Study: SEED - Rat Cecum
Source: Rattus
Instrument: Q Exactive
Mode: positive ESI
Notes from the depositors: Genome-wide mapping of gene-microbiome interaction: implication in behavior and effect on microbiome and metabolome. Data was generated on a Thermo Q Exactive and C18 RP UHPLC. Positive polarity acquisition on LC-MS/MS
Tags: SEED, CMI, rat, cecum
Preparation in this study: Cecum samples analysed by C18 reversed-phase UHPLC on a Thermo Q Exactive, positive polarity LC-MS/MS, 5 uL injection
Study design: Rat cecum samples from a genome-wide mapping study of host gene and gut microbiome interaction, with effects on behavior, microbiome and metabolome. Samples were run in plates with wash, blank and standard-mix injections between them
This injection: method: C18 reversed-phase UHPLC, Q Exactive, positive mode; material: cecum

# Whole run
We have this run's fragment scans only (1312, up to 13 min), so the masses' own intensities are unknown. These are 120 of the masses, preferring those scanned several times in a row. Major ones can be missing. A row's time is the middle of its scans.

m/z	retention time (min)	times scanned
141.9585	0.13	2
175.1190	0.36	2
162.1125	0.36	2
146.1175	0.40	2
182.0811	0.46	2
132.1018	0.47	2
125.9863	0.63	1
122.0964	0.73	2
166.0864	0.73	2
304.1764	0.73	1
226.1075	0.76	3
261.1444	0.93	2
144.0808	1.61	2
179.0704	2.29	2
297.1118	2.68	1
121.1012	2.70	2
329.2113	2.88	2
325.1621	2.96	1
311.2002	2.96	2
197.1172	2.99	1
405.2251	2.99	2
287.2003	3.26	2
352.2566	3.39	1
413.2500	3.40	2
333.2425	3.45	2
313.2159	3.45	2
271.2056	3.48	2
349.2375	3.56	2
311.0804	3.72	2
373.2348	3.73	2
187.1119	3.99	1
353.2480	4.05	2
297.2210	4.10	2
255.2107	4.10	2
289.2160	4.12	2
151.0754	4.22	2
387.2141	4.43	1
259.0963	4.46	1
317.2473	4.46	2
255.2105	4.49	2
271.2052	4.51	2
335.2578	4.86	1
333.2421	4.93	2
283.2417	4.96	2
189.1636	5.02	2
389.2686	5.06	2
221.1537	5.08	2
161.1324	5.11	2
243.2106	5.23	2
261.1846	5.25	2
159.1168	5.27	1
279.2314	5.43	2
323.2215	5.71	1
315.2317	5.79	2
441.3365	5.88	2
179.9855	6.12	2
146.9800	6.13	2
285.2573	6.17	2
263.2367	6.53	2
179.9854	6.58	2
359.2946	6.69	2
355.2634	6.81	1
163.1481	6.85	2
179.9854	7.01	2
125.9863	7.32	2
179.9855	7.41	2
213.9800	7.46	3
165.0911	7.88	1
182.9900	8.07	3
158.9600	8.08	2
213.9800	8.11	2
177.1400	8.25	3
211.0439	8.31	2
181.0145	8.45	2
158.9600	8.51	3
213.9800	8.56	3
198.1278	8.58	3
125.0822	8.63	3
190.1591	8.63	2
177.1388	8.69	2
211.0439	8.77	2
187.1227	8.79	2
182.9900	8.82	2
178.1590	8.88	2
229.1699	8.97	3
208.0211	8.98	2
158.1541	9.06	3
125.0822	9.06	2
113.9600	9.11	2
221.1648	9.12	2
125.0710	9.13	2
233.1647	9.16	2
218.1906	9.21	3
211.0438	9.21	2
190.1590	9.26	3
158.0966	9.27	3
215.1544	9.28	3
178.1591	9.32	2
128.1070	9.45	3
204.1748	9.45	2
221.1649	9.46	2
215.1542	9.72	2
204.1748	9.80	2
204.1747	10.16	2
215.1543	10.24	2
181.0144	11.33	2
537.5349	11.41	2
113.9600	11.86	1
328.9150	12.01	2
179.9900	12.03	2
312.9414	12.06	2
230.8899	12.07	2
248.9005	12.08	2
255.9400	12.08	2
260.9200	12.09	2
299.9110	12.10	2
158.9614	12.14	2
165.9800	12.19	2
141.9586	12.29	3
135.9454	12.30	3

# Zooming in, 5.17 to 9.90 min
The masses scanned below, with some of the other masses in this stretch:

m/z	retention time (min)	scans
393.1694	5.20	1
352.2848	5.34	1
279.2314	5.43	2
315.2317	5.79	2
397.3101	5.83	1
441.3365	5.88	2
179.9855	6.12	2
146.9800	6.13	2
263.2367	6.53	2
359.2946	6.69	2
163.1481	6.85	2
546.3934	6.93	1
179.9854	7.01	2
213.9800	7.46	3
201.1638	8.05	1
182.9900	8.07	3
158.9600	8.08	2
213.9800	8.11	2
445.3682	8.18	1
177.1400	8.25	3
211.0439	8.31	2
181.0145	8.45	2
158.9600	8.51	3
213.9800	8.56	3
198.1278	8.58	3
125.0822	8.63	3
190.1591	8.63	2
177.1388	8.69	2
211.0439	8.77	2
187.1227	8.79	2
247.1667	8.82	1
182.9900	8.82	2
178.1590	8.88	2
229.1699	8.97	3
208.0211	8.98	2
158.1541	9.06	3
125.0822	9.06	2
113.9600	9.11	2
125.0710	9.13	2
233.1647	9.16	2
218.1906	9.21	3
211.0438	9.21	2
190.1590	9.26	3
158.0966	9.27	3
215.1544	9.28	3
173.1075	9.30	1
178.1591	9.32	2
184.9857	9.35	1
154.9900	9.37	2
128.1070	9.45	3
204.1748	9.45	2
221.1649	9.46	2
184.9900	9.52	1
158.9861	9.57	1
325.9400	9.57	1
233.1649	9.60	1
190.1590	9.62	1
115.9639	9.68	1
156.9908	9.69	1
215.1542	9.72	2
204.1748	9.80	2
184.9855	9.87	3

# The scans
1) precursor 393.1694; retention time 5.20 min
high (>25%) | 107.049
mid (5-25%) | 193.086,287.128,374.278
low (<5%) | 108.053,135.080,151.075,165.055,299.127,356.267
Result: C24H25O5+; most likely C24H24O5 as [M+H]+. No structure assigned.
Peak formulas, by exact mass:
107.049 = C7H7O+
193.086 = C11H13O3+
287.128 = C17H19O4+ loss of C7H6O

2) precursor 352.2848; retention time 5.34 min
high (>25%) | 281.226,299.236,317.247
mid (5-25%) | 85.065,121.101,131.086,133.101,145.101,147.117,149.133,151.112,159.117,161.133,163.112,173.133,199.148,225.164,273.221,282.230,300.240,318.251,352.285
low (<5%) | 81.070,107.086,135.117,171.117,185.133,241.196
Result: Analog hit: ChenoDeoxyCholic acid | CC(CCC(=O)O)C1CCC2C3C(O)CC4CC(O)CCC4(C)C3CCC12C | [M+NH4]+ | delta -58.0419 | -C3H6O. So [M+NH4]+ of C21H34O3. The scaffold is a hypothesis.
Peak formulas, by exact mass:
81.070 = C6H9+
107.086 = C8H11+
121.101 = C9H13+
131.086 = C10H11+
133.101 = C10H13+
135.117 = C10H15+
145.101 = C11H13+
147.117 = C11H15+
149.133 = C11H17+
159.117 = C12H15+
161.133 = C12H17+ loss of C9H21NO3
163.112 = C11H15O+ loss of C10H23NO2
281.226 = C21H29+
299.236 = C21H31O+ loss of 2 H2O + NH3
317.247 = C21H33O2+ loss of H2O + NH3
352.285 = C21H38NO3+ precursor

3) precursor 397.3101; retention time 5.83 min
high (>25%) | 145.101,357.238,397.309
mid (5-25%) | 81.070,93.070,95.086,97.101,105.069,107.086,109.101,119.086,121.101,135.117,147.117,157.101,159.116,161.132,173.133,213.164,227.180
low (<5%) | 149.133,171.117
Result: Ion formula C27H41O2+; adduct and structure open. Class: Steroids and steroid derivatives.
Peak formulas, by exact mass:
81.070 = C6H9+
93.070 = C7H9+
95.086 = C7H11+
97.101 = C7H13+
105.069 = C8H9+
107.086 = C8H11+
109.101 = C8H13+
119.086 = C9H11+
121.101 = C9H13+
135.117 = C10H15+
145.101 = C11H13+
147.117 = C11H15+
149.133 = C11H17+
157.101 = C12H13+
159.116 = C12H15+
161.132 = C12H17+
171.117 = C13H15+
173.133 = C13H17+
213.164 = C16H21+ loss of C11H20O2
227.180 = C17H23+ loss of C10H18O2
397.309 = C27H41O2+ precursor

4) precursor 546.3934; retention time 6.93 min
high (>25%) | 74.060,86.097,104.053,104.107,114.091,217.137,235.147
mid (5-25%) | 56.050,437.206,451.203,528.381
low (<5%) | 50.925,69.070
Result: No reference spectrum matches. Formula candidates: C28H56N3O5S+, score 0.11. Fragments with one fitting formula: 114.091 C6H12NO+, 104.107 C5H14NO+, 86.097 C5H12N+, 74.060 C3H8NO+, 56.050 C3H6N+. Commonly read as 104.107 (choline), 86.097 (leucine or isoleucine immonium), though other structures fit.

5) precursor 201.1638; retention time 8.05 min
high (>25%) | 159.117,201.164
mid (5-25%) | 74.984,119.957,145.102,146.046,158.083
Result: Ion formula C15H21+; adduct and structure open. A better scan would help confirm this.
Peak formulas, by exact mass:
145.102 = C11H13+ loss of C4H8
159.117 = C12H15+ loss of C3H6
201.164 = C15H21+ precursor

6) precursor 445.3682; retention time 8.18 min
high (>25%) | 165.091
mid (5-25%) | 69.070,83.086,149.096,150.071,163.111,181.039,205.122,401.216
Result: C29H49O3+; most likely C29H48O3 as [M+H]+. No structure assigned. Class: Prenol lipids.
Peak formulas, by exact mass:
69.070 = C5H9+
83.086 = C6H11+
149.096 = C10H13O+
163.111 = C11H15O+
165.091 = C10H13O2+
205.122 = C13H17O2+
Ranked candidates for C29H48O3 [M+H]+:
0.09 Cc1c(C)c2c(c(C)c1O)CCC(C)(CCCC(C)CCCC(C)CCCC(C)C=O)O2 (in silico)
0.04 Cc1c(C)c2c(c(C)c1O)CCC(C)(CCCC(C)CCCC(C)CCCC1(C)CO1)O2 (in silico)
0.03 Cc1c(C)c2c(c(C)c1O)CC(=O)C(C)(CCCC(C)CCCC(C)CCCC(C)C)O2
0.84 other

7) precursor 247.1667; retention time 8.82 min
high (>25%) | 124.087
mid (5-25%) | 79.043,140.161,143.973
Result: Tentative composition C12H19N6+. A better scan would help confirm this.
Peak formulas, by exact mass:
124.087 = C6H10N3+ loss of C6H9N3

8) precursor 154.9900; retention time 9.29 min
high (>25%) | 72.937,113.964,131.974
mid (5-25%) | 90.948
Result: Reads as inorganic or metal-containing ion.

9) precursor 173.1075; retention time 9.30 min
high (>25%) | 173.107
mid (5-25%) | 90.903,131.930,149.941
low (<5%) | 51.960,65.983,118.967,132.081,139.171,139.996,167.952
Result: Reads as inorganic or metal-containing ion.

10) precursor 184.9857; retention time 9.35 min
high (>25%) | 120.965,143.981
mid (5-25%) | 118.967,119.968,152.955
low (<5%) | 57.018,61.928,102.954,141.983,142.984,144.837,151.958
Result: Reads as inorganic or metal-containing ion.

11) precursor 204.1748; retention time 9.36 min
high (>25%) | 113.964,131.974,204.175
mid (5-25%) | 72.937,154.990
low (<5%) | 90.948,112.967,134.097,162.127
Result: Tentative composition C14H22N+. A better scan would help confirm this. Some main peaks are unassigned, so the spectrum may be mixed.

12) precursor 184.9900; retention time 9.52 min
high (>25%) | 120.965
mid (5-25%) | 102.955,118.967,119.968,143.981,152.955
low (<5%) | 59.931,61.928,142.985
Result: Reads as inorganic or metal-containing ion.

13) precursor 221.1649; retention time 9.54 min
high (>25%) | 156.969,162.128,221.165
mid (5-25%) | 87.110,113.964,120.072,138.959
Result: Ion formula C13H21N2O+; adduct and structure open. A better scan would help confirm this.

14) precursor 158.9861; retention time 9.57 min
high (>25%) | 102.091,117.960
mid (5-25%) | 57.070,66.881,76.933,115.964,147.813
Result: Reads as inorganic or metal-containing ion.

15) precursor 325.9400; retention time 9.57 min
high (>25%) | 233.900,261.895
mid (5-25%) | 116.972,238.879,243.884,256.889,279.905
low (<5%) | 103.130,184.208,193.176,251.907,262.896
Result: Reads as inorganic or metal-containing ion.

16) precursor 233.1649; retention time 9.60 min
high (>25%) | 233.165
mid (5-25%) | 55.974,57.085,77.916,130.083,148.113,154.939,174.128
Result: C14H21N2O+; most likely C14H20N2O as [M+H]+. No structure assigned.

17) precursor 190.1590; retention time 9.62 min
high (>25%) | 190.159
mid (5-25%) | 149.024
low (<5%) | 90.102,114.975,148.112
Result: Ion formula C13H20N+; adduct and structure open. A better scan would help confirm this.

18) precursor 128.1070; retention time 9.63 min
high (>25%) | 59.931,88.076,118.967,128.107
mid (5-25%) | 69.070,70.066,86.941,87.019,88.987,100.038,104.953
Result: Ion formula C7H14NO+; adduct and structure open.

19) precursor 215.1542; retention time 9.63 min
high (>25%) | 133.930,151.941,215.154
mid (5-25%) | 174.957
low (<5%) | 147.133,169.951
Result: Reads as inorganic or metal-containing ion.

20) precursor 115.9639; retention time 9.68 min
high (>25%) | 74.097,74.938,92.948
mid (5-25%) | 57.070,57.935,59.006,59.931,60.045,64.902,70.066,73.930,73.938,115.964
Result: Reads as inorganic or metal-containing ion.

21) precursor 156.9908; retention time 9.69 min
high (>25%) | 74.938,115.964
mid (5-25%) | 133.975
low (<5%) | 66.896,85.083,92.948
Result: Reads as inorganic or metal-containing ion.

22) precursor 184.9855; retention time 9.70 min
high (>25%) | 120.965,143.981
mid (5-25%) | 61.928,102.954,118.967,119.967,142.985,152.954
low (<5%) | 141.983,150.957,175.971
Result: Reads as inorganic or metal-containing ion.

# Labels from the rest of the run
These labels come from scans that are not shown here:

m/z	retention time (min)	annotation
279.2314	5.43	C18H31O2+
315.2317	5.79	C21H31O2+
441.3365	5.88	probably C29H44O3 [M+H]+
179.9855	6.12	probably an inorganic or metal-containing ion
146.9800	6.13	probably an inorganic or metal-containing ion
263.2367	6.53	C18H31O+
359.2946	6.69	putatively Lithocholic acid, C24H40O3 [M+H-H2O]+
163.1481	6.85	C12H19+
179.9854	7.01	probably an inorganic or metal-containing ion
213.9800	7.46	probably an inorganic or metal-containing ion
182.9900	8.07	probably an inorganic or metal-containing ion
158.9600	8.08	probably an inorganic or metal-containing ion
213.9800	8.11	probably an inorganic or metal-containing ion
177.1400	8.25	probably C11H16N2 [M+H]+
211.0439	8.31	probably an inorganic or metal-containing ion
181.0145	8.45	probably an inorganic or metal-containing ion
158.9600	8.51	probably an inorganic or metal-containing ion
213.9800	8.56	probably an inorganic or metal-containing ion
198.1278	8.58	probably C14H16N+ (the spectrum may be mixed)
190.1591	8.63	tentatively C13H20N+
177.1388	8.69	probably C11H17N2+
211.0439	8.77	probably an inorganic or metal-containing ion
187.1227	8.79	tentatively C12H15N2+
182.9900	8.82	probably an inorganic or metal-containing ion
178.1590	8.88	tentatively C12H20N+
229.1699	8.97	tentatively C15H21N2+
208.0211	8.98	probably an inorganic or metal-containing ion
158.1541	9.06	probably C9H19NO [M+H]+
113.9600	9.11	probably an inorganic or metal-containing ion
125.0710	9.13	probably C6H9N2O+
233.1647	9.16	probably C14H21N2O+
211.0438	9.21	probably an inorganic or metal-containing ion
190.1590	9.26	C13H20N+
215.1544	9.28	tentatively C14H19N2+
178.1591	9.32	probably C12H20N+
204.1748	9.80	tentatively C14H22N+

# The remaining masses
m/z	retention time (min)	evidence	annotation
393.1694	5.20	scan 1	probably C24H24O5 [M+H]+
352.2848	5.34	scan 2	probably C21H34O3 [M+NH4]+
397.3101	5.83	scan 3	C27H41O2+
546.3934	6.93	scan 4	unassigned
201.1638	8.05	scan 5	probably C15H21+
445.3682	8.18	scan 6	probably C29H48O3 [M+H]+
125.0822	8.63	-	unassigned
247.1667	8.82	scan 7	tentatively C12H19N6+
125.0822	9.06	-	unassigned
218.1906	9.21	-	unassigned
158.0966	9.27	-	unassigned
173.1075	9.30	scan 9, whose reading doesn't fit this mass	unassigned
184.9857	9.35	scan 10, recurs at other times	probably an inorganic or metal-containing ion (perhaps background, or a peak's tail)
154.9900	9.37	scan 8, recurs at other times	probably an inorganic or metal-containing ion (perhaps background, or a peak's tail)
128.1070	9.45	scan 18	probably C7H14NO+
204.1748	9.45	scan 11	tentatively C14H22N+ (the spectrum may be mixed)
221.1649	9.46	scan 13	probably C13H21N2O+
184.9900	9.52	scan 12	probably an inorganic or metal-containing ion
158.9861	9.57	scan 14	probably an inorganic or metal-containing ion
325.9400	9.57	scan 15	probably an inorganic or metal-containing ion
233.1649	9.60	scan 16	probably C14H20N2O [M+H]+
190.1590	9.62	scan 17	probably C13H20N+
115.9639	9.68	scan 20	probably an inorganic or metal-containing ion
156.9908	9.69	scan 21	probably an inorganic or metal-containing ion
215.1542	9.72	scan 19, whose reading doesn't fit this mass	unassigned
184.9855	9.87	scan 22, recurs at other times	probably an inorganic or metal-containing ion (perhaps background, or a peak's tail)